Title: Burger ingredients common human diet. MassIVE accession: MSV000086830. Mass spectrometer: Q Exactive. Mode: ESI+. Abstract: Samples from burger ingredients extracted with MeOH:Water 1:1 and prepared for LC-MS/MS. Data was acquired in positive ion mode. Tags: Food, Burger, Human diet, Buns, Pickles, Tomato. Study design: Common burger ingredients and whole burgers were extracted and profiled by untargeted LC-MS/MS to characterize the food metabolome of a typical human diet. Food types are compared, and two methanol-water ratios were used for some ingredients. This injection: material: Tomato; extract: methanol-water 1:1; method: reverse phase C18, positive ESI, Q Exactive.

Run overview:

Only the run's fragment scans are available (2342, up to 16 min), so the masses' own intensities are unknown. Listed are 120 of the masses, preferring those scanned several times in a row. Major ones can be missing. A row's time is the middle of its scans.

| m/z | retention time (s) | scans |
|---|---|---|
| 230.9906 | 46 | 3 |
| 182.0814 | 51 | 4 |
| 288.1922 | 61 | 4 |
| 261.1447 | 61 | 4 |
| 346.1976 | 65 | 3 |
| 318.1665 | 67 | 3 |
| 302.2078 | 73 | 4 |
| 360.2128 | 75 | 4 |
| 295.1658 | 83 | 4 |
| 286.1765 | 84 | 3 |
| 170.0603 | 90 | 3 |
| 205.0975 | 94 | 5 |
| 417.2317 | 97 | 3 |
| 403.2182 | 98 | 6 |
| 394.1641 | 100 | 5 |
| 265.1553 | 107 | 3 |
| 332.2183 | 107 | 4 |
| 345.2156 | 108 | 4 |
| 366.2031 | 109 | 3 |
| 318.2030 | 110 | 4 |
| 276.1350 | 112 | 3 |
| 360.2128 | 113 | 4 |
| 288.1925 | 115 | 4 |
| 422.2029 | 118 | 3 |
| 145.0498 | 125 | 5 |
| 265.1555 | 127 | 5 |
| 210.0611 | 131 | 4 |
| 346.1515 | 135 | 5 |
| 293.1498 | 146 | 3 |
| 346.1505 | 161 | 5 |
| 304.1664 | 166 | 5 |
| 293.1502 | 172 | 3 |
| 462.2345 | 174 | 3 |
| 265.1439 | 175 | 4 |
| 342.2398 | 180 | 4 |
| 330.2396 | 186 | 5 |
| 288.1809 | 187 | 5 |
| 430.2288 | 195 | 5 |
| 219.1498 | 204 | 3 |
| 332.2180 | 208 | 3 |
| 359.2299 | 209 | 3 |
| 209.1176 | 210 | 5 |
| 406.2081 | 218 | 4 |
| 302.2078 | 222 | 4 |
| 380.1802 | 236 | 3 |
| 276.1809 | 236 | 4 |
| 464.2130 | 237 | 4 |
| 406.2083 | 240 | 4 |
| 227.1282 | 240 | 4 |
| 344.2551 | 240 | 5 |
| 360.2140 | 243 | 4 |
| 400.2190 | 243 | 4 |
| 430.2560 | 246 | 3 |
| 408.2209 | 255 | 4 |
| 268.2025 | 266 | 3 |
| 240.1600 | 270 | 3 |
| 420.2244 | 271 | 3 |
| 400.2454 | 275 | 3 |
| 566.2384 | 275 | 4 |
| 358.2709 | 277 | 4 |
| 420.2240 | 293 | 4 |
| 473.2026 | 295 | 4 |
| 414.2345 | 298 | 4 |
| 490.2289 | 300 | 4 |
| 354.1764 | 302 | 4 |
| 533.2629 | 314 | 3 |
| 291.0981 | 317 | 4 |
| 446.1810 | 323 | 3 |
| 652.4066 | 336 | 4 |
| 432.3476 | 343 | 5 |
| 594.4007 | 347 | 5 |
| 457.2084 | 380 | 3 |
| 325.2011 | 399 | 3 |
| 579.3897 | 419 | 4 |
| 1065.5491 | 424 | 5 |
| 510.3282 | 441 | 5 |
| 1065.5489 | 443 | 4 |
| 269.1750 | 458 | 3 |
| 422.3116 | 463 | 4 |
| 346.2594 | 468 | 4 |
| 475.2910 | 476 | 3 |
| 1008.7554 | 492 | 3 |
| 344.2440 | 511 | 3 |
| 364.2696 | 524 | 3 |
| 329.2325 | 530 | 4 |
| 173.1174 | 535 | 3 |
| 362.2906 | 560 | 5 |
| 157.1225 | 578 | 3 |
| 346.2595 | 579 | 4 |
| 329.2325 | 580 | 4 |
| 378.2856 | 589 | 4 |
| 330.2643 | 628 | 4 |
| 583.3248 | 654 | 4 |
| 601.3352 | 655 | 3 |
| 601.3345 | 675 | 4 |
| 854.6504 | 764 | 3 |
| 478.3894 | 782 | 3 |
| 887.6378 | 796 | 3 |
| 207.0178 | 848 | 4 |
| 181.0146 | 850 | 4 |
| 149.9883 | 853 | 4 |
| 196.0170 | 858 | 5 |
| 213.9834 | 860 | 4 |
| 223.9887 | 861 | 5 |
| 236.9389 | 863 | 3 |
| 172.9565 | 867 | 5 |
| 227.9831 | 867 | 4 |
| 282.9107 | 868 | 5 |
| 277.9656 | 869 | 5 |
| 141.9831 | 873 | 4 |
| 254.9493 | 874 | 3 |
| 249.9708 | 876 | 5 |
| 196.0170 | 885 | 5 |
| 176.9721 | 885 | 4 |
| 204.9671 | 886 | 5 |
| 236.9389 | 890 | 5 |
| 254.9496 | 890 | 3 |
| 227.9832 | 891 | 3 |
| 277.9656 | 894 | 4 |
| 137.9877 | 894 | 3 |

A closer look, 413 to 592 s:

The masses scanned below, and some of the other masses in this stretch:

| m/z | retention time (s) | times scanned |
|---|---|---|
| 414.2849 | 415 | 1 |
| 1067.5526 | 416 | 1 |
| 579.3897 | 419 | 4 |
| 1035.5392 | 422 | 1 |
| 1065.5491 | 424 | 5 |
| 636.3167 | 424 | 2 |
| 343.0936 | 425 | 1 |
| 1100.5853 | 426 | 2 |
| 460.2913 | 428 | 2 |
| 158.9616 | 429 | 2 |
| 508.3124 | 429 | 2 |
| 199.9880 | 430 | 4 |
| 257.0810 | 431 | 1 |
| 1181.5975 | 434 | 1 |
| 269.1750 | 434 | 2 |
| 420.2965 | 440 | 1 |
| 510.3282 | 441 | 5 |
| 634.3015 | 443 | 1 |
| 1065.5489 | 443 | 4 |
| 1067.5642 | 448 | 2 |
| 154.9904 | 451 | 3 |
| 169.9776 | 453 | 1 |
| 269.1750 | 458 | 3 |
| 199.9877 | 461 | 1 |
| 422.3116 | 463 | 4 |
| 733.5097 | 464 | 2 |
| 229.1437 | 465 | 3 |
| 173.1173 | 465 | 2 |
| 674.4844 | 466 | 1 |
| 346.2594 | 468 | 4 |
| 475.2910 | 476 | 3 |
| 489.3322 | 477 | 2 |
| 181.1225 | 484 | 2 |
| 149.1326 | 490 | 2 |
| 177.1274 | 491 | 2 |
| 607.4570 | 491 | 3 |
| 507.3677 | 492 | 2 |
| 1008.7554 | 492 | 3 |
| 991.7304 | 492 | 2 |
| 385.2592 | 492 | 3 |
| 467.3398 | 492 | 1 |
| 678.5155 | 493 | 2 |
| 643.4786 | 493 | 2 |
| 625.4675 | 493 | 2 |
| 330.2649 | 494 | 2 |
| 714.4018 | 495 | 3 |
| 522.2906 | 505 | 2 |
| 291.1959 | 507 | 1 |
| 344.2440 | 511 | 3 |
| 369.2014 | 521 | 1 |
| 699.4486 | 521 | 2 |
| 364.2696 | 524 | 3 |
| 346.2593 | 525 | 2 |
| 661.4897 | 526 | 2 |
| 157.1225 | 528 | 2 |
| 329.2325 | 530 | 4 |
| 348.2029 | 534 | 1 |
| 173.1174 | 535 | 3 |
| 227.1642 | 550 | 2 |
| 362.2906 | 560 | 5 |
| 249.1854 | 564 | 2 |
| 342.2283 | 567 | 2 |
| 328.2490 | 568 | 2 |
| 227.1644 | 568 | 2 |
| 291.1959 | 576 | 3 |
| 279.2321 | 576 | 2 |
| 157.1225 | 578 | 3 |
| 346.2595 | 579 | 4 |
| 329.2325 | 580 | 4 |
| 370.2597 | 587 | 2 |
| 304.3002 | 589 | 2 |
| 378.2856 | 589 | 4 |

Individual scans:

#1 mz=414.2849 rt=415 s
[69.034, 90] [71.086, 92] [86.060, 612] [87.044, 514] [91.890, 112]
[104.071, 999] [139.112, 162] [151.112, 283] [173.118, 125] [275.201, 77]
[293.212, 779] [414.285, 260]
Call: Best ion formula, uncertain: C22H40NO6+. (p = 0.64).
Fragment ions: m/z 69.034 C4H5O+; m/z 71.086 C5H11+; m/z 86.060 C4H8NO+; m/z 87.044 C4H7O2+; m/z 104.071 C4H10NO2+; m/z 139.112 C9H15O+; m/z 151.112 C10H15O+; m/z 173.118 C9H17O3+; m/z 293.212 C18H29O3+; m/z 414.285 C22H40NO6+ (precursor)

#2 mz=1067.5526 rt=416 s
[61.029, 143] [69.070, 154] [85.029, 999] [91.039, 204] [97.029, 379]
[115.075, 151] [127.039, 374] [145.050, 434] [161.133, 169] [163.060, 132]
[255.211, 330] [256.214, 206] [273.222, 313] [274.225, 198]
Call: Best ion formula, uncertain: C51H85O23+. What was isolated is the M+2 isotope of that ion. (p = 0.76)

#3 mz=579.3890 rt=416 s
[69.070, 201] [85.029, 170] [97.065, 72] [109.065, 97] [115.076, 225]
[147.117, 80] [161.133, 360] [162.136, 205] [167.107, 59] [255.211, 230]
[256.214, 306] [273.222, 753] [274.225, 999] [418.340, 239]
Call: Composition C33H55O8+; not identified further. (p = 0.99).
Fragment ions: m/z 69.070 C5H9+; m/z 85.029 C4H5O2+; m/z 97.065 C6H9O+; m/z 109.065 C7H9O+; m/z 115.076 C6H11O2+; m/z 147.117 C11H15+; m/z 161.133 C12H17+; m/z 167.107 C10H15O2+; m/z 255.211 C19H27+; m/z 273.222 C19H29O+

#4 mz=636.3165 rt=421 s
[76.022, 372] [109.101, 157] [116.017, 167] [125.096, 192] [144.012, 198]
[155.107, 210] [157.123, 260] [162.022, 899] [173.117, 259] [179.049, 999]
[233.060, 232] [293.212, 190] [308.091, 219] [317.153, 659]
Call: Likely formula C28H49N3O11S ([M+H]+, ion C28H50N3O11S+). (p = 0.76).
Fragment ions: m/z 76.022 C2H6NS+; m/z 109.101 C8H13+; m/z 116.017 C4H6NOS+; m/z 125.096 C8H13O+; m/z 144.012 C5H6NO2S+; m/z 155.107 C9H15O2+; m/z 157.123 C9H17O2+; m/z 162.022 C5H8NO3S+; m/z 173.117 C9H17O3+; m/z 293.212 C18H29O3+; m/z 308.091 C10H18N3O6S+

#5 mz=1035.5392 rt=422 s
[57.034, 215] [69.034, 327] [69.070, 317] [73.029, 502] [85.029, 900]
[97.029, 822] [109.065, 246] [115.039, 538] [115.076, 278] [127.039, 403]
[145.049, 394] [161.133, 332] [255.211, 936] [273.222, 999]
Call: Tentatively Degalactotigonin, CC1CCC2(OC1)OC1CC3C4CCC5CC(OC6OC(CO)C(OC7OC(CO)C(O)C(OC8OCC(O)C(O)C8O)C7OC7OC(CO)C(O)C(O)C7O)C(O)C6O)CCC5(C)C4CCC3(C)C1C2C or a related isomer (C50H82O22, [M+H]+). (p = 0.52).
Fragment ions: m/z 57.034 C3H5O+; m/z 69.034 C4H5O+; m/z 69.070 C5H9+; m/z 73.029 C3H5O2+; m/z 85.029 C4H5O2+; m/z 97.029 C5H5O2+; m/z 109.065 C7H9O+; m/z 115.039 C5H7O3+; m/z 115.076 C6H11O2+; m/z 127.039 C6H7O3+; m/z 145.049 C6H9O4+; m/z 161.133 C12H17+; m/z 255.211 C19H27+; m/z 273.222 C19H29O+

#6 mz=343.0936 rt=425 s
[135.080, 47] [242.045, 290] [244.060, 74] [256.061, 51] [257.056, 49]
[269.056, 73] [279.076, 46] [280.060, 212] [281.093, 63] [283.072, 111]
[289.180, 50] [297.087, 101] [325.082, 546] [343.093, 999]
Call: Likely formula C17H14N2O6 ([M+H]+, ion C17H15N2O6+). (p = 0.86).
Fragment ions: m/z 135.080 C9H11O+; m/z 242.045 C13H8NO4+; m/z 244.060 C13H10NO4+; m/z 256.061 C14H10NO4+; m/z 257.056 C13H9N2O4+; m/z 269.056 C14H9N2O4+; m/z 279.076 C16H11N2O3+; m/z 280.060 C16H10NO4+; m/z 281.093 C16H13N2O3+; m/z 283.072 C15H11N2O4+; m/z 297.087 C16H13N2O4+; m/z 325.082 C17H13N2O5+; m/z 343.093 C17H15N2O6+ (precursor)

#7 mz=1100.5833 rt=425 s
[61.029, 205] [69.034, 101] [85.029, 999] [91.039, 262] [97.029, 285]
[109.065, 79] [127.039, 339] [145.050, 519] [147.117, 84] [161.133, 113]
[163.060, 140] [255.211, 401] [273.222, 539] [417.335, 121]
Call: Likely formula C51H86O24 ([M+NH4]+, ion C51H90NO24+). (p = 0.97). Class: Steroids and steroid derivatives.
Possible structures for C51H86O24 [M+NH4]+ (probability): CC(CCC1(O)OC2CC3C4CCC5CC(OC6OC(CO)C(OC7OC(CO)C(O)C(O)C7O)C(O)C6OC6OC(CO)C(O)C(O)C6O)CCC5(C)C4CCC3(C)C2C1C)COC1OC(CO)C(O)C(O)C1O, p=11%; CC(CCC1(O)OC2CC3C4CCC5CC(OC6OC(CO)C(O)C(O)C6OC6OC(CO)C(OC7OC(CO)C(O)C(O)C7O)C(O)C6O)CCC5(C)C4CCC3(C)C2C1C)COC1OC(CO)C(O)C(O)C1O, p=8%; Tomatoside A, CC(CCC1(O)OC2CC3C4CCC5CC(OC6OC(CO)C(OC7OC(CO)C(O)C(O)C7OC7OC(CO)C(O)C(O)C7O)C(O)C6O)CCC5(C)C4CCC3(C)C2C1C)COC1OC(CO)C(O)C(O)C1O, p=5%; CC(CCC1(O)OC2CC3C4CCC5CC(OC6OC(CO)C(OC7OC(CO)C(O)C(O)C7O)C(OC7OC(CO)C(O)C(O)C7O)C6O)CCC5(C)C4CCC3(C)C2C1C)COC1OC(CO)C(O)C(O)C1O, p=4%; CC(CCC1(O)OC2CC3C4CCC5CC(OC6OC(CO)C(OC7OC(CO)C(OC8OC(CO)C(O)C(O)C8O)C(O)C7O)C(O)C6O)CCC5(C)C4CCC3(C)C2C1C)COC1OC(CO)C(O)C(O)C1O, p=4%; none of these, p=68%
Fragment ions: m/z 61.029 C2H5O2+; m/z 69.034 C4H5O+; m/z 85.029 C4H5O2+; m/z 91.039 C3H7O3+; m/z 97.029 C5H5O2+; m/z 109.065 C7H9O+; m/z 127.039 C6H7O3+; m/z 145.050 C6H9O4+; m/z 147.117 C11H15+; m/z 161.133 C12H17+; m/z 163.060 C6H11O5+; m/z 255.211 C19H27+; m/z 273.222 C19H29O+

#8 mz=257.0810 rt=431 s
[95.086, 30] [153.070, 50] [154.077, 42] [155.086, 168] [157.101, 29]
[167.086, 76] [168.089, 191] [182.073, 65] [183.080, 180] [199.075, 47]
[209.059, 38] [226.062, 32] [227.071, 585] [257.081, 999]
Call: Precursor loses CH2O to 227.071, C2H2O3 to 183.080. Fragments with one fitting formula: 155.086 C12H11+.

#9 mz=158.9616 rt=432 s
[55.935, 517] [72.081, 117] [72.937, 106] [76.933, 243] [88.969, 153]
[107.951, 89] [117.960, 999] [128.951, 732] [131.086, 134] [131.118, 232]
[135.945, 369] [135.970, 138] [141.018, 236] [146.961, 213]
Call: Reads as salt cluster ion. (p = 0.80)

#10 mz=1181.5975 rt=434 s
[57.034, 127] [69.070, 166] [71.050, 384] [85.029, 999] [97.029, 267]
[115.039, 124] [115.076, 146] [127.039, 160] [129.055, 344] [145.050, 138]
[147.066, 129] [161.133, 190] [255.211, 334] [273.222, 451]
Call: Tentatively CC1CCC2(OC1)OC1CC3C4CCC5CC(OC6OC(CO)C(OC7OC(CO)C(O)C(OC8OCC(O)C(O)C8O)C7OC7OC(CO)C(O)C(O)C7O)C(O)C6OC6OC(C)C(O)C(O)C6O)CCC5(C)C4CCC3(C)C1C2C or a related isomer (C56H92O26, [M+H]+). (p = 0.53).
Fragment ions: m/z 57.034 C3H5O+; m/z 69.070 C5H9+; m/z 71.050 C4H7O+; m/z 85.029 C4H5O2+; m/z 97.029 C5H5O2+; m/z 115.039 C5H7O3+; m/z 115.076 C6H11O2+; m/z 127.039 C6H7O3+; m/z 129.055 C6H9O3+; m/z 145.050 C6H9O4+; m/z 147.066 C6H11O4+; m/z 161.133 C12H17+; m/z 255.211 C19H27+; m/z 273.222 C19H29O+

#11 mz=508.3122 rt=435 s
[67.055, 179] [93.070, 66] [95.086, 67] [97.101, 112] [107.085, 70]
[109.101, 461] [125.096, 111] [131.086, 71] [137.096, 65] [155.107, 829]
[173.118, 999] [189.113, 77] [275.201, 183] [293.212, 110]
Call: Best ion formula, uncertain: C24H46NO10+. (p = 0.78).
Fragment ions: m/z 67.055 C5H7+; m/z 93.070 C7H9+; m/z 95.086 C7H11+; m/z 97.101 C7H13+; m/z 107.085 C8H11+; m/z 109.101 C8H13+; m/z 125.096 C8H13O+; m/z 131.086 C10H11+; m/z 137.096 C9H13O+; m/z 155.107 C9H15O2+; m/z 173.118 C9H17O3+; m/z 189.113 C9H17O4+; m/z 275.201 C18H27O2+

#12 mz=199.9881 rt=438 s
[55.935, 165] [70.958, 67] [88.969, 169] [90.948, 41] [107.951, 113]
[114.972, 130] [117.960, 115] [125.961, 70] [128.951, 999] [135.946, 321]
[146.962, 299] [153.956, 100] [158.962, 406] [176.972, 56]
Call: Reads as inorganic or metal-containing ion. (p = 0.80)

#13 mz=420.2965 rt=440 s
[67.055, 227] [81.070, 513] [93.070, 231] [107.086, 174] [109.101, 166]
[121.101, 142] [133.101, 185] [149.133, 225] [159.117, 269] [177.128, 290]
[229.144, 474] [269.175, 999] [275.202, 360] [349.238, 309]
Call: Likely formula C21H38O7 ([M+NH4]+, ion C21H42NO7+). (p = 0.81).
Fragment ions: m/z 67.055 C5H7+; m/z 81.070 C6H9+; m/z 93.070 C7H9+; m/z 107.086 C8H11+; m/z 109.101 C8H13+; m/z 121.101 C9H13+; m/z 133.101 C10H13+; m/z 149.133 C11H17+; m/z 159.117 C12H15+; m/z 177.128 C12H17O+; m/z 229.144 C12H21O4+; m/z 275.202 C18H27O2+; m/z 349.238 C21H33O4+

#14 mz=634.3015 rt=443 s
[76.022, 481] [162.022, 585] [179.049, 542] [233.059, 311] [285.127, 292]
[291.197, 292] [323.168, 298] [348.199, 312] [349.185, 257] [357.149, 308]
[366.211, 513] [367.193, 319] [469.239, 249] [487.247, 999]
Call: Likely formula C28H47N3O11S ([M+H]+, ion C28H48N3O11S+). (p = 0.75). Class: Carboxylic acids and derivatives.
Fragment ions: m/z 76.022 C2H6NS+; m/z 162.022 C5H8NO3S+; m/z 291.197 C18H27O3+; m/z 323.168 C18H27O3S+; m/z 348.199 C20H30NO2S+; m/z 349.185 C20H29O3S+; m/z 357.149 C16H25N2O5S+; m/z 366.211 C20H32NO3S+; m/z 367.193 C20H31O4S+; m/z 487.247 C23H39N2O7S+

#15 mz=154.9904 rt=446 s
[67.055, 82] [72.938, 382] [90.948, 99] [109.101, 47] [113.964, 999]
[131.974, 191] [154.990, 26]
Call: Reads as inorganic or metal-containing ion. (p = 0.80)

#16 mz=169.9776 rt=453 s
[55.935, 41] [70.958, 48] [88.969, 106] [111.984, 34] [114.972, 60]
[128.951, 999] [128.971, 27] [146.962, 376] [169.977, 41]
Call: Reads as inorganic or metal-containing ion. (p = 0.80)

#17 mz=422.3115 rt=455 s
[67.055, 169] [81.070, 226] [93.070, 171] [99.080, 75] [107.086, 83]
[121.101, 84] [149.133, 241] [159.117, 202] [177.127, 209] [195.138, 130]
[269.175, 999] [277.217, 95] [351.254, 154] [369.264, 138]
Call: Composition C21H44NO7+; not identified further. (p = 0.97).
Fragment ions: m/z 67.055 C5H7+; m/z 81.070 C6H9+; m/z 93.070 C7H9+; m/z 99.080 C6H11O+; m/z 107.086 C8H11+; m/z 121.101 C9H13+; m/z 149.133 C11H17+; m/z 159.117 C12H15+; m/z 177.127 C12H17O+; m/z 195.138 C12H19O2+; m/z 277.217 C18H29O2+; m/z 351.254 C21H35O4+; m/z 369.264 C21H37O5+

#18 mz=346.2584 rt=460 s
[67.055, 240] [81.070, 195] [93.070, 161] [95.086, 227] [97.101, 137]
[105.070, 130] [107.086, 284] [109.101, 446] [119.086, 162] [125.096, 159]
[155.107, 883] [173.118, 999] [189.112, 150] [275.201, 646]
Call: Likely formula C18H32O5 ([M+NH4]+, ion C18H36NO5+). (p = 0.84).
Fragment ions: m/z 67.055 C5H7+; m/z 81.070 C6H9+; m/z 93.070 C7H9+; m/z 95.086 C7H11+; m/z 97.101 C7H13+; m/z 105.070 C8H9+; m/z 107.086 C8H11+; m/z 109.101 C8H13+; m/z 119.086 C9H11+; m/z 125.096 C8H13O+; m/z 155.107 C9H15O2+; m/z 173.118 C9H17O3+; m/z 189.112 C9H17O4+; m/z 275.201 C18H27O2+

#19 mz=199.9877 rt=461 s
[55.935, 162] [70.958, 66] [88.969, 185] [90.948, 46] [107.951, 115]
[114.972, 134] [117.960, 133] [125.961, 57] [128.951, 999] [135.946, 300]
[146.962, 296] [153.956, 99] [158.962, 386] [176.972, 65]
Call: Reads as inorganic or metal-containing ion. (p = 0.80)

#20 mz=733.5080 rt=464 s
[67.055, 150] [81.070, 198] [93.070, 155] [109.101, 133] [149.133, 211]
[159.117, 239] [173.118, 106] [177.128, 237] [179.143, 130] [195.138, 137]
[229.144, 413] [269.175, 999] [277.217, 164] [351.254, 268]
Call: Tentative formulas, best first: C39H73O12+, score 0.23. Fragments with one fitting formula: 173.118 C9H17O3+, 159.117 C12H15+, 149.133 C11H17+, 109.101 C8H13+, 93.070 C7H9+, 81.070 C6H9+, 67.055 C5H7+.

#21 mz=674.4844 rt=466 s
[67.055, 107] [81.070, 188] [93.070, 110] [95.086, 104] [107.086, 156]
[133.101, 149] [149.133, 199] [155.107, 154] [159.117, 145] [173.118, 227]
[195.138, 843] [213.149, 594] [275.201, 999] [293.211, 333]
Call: Comes out with scan 18, and the two masses fit one molecule, C18H32O5, as [M+NH4]+ there and [2M+NH4]+ here. The ion is then C36H68NO10+.
Fragment ions: m/z 67.055 C5H7+; m/z 81.070 C6H9+; m/z 93.070 C7H9+; m/z 95.086 C7H11+; m/z 107.086 C8H11+; m/z 133.101 C10H13+; m/z 149.133 C11H17+; m/z 155.107 C9H15O2+; m/z 159.117 C12H15+; m/z 173.118 C9H17O3+; m/z 195.138 C12H19O2+; m/z 213.149 C12H21O3+; m/z 275.201 C18H27O2+; m/z 293.211 C18H29O3+

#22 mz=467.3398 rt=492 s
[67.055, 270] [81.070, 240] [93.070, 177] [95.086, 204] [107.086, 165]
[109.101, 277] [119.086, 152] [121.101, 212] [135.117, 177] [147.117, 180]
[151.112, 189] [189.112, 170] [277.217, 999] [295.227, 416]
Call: Best ion formula, uncertain: C27H47O6+. (p = 0.60).
Fragment ions: m/z 67.055 C5H7+; m/z 81.070 C6H9+; m/z 93.070 C7H9+; m/z 95.086 C7H11+; m/z 107.086 C8H11+; m/z 109.101 C8H13+; m/z 119.086 C9H11+; m/z 121.101 C9H13+; m/z 135.117 C10H15+; m/z 147.117 C11H15+; m/z 151.112 C10H15O+; m/z 189.112 C9H17O4+; m/z 277.217 C18H29O2+; m/z 295.227 C18H31O3+

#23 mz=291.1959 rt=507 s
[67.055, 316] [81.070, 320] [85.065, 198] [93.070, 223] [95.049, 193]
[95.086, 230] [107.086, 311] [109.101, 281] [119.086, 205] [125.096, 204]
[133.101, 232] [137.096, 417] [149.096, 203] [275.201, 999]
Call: Composition C18H27O3+; not identified further. (p = 0.99).
Fragment ions: m/z 67.055 C5H7+; m/z 81.070 C6H9+; m/z 85.065 C5H9O+; m/z 93.070 C7H9+; m/z 95.049 C6H7O+; m/z 95.086 C7H11+; m/z 107.086 C8H11+; m/z 109.101 C8H13+; m/z 119.086 C9H11+; m/z 125.096 C8H13O+; m/z 133.101 C10H13+; m/z 137.096 C9H13O+; m/z 149.096 C10H13O+

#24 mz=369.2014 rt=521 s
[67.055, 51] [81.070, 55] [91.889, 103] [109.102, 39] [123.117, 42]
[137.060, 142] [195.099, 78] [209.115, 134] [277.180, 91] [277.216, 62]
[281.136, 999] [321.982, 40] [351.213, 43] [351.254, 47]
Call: Fragments with one fitting formula: 81.070 C6H9+, 67.055 C5H7+.

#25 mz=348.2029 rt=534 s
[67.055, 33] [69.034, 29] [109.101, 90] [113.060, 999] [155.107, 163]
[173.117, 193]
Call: Tentatively Tetraethylene glycol dimethacrylate, C=C(C)C(=O)OCCOCCOCCOCCOC(=O)C(=C)C (C16H26O7, [M+NH4]+). (p = 0.60).
Possible structures for C16H26O7 [M+NH4]+ (probability): Tetraethylene glycol dimethacrylate, C=C(C)C(=O)OCCOCCOCCOCCOC(=O)C(=C)C, p=60%; none of these, p=40%
Fragment ions: m/z 109.101 C8H13+; m/z 113.060 C6H9O2+; m/z 155.107 C9H15O2+; m/z 173.117 C9H17O3+

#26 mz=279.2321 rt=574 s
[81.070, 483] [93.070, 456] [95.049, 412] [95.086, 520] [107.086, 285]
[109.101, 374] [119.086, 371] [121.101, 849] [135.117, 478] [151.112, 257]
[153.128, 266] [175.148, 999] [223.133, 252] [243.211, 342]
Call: Composition C18H31O2+; not identified further. A better scan would help confirm this. (p = 0.98).
Fragment ions: m/z 81.070 C6H9+; m/z 93.070 C7H9+; m/z 95.049 C6H7O+; m/z 95.086 C7H11+; m/z 107.086 C8H11+; m/z 109.101 C8H13+; m/z 119.086 C9H11+; m/z 121.101 C9H13+; m/z 135.117 C10H15+; m/z 151.112 C10H15O+; m/z 153.128 C10H17O+; m/z 175.148 C13H19+; m/z 243.211 C18H27+

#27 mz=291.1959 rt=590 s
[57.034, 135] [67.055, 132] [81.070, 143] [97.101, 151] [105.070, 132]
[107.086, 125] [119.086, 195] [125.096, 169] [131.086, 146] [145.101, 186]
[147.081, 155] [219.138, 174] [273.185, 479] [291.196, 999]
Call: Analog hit: FA 18:2;O3 | [M+H-2H2O]+ | delta -2.0157 | -H2. (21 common, 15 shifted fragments) That gives C18H27O3+. The scaffold is a hypothesis.
Fragment ions: m/z 67.055 C5H7+; m/z 81.070 C6H9+; m/z 97.101 C7H13+; m/z 105.070 C8H9+; m/z 107.086 C8H11+; m/z 119.086 C9H11+; m/z 125.096 C8H13O+; m/z 131.086 C10H11+; m/z 145.101 C11H13+; m/z 147.081 C10H11O+; m/z 273.185 C18H25O2+; m/z 291.196 C18H27O3+ (precursor)

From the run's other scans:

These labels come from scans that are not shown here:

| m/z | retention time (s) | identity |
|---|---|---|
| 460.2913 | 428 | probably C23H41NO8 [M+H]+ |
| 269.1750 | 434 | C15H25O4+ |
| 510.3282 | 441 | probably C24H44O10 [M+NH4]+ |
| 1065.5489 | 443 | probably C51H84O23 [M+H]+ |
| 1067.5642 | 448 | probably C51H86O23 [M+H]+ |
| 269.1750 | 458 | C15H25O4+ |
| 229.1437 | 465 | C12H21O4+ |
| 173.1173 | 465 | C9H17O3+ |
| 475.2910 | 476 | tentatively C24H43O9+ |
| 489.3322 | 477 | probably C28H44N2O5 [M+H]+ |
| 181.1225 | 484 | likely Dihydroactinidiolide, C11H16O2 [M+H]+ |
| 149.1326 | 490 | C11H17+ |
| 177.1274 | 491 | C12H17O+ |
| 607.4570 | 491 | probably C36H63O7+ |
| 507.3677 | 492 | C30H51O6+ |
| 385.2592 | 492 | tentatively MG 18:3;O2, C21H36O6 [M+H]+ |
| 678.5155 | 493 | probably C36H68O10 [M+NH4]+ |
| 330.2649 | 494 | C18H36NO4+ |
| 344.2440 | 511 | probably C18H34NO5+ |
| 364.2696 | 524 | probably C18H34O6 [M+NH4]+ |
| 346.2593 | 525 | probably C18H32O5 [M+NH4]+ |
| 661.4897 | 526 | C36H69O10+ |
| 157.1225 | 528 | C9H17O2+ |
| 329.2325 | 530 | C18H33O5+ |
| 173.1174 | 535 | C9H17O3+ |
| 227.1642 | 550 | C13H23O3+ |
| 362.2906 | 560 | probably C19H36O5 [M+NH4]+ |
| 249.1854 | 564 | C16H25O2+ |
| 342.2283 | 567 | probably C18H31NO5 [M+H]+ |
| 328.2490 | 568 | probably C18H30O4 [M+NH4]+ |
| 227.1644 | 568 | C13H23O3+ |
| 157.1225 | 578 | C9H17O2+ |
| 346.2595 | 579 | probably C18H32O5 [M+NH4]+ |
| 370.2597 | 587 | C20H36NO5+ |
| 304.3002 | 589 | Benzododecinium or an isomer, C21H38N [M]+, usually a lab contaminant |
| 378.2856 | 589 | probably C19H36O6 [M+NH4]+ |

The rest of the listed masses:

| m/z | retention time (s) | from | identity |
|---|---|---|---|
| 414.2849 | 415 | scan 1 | tentatively C22H40NO6+ |
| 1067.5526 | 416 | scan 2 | perhaps an isotope peak of C51H85O23+ |
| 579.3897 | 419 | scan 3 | C33H55O8+ |
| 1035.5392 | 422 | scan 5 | tentatively Degalactotigonin or an isomer, C50H82O22 [M+H]+ |
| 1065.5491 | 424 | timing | probably [M+H-H2O]+ of the molecule that gives 1100.5853 (C51H86O24) |
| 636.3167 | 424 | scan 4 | probably C28H49N3O11S [M+H]+ |
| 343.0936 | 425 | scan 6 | probably C17H14N2O6 [M+H]+ |
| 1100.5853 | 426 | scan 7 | probably C51H86O24 [M+NH4]+ |
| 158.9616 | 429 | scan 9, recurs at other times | probably a salt cluster ion (perhaps background, or a peak's tail) |
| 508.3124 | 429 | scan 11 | tentatively C24H46NO10+ |
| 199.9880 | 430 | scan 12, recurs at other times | probably an inorganic or metal-containing ion (perhaps background, or a peak's tail) |
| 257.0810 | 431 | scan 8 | unassigned |
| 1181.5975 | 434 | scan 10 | tentatively CC1CCC2(OC1)OC1CC3C4CCC5CC(OC6OC(CO)C(OC7OC(CO)C(O)C(OC8OCC(O)C(O)C8O)C7OC7OC(CO)C(O)C(O)C7O)C(O)C6OC6OC(C)C(O)C(O)C6O)CCC5(C)C4CCC3(C)C1C2C or an isomer, C56H92O26 [M+H]+ |
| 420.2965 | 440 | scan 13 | probably C21H38O7 [M+NH4]+ |
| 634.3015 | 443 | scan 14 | probably C28H47N3O11S [M+H]+ |
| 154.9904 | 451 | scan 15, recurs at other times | probably an inorganic or metal-containing ion (perhaps background, or a peak's tail) |
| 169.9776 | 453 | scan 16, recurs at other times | probably an inorganic or metal-containing ion (perhaps background, or a peak's tail) |
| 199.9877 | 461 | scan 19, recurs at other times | probably an inorganic or metal-containing ion (perhaps background, or a peak's tail) |
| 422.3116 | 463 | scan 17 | C21H44NO7+ |
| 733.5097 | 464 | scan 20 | unassigned |
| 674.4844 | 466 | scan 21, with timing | probably [2M+NH4]+ of the molecule that gives 346.2594 (C18H32O5) |
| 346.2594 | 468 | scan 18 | probably C18H32O5 [M+NH4]+ |
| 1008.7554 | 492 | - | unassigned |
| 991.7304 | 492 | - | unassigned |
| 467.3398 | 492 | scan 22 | tentatively C27H47O6+ |
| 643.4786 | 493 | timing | probably [M+H-H2O]+ of the molecule that gives 678.5155 (C36H68O10) |
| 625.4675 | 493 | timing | probably [M+H-2H2O]+ of the molecule that gives 678.5155 (C36H68O10) |
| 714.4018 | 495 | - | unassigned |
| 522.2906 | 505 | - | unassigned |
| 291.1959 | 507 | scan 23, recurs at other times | C18H27O3+ (perhaps background, or a peak's tail) |
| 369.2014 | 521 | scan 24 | unassigned |
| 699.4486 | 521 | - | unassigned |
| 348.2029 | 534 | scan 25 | tentatively Tetraethylene glycol dimethacrylate, C16H26O7 [M+NH4]+, usually a lab contaminant |
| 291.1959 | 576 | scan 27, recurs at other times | C18H27O3+ (perhaps background, or a peak's tail) |
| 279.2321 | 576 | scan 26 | probably C18H31O2+ |
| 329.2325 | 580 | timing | probably [M+H]+ of the molecule that gives 346.2595 (C18H32O5) |

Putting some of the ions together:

- At 426 s, 2 masses probably come from one molecule, C51H86O24: 1100.5853 [M+NH4]+ and 1065.5491 [M+H-H2O]+.
- At 468 s, 2 masses probably come from one molecule, C18H32O5: 346.2594 [M+NH4]+ and 674.4844 [2M+NH4]+.
- At 493 s, 3 masses probably come from one molecule, C36H68O10: 678.5155 [M+NH4]+, 643.4786 [M+H-H2O]+ and 625.4675 [M+H-2H2O]+.
- At 579 s, 2 masses probably come from one molecule, C18H32O5: 346.2595 [M+NH4]+ and 329.2325 [M+H]+.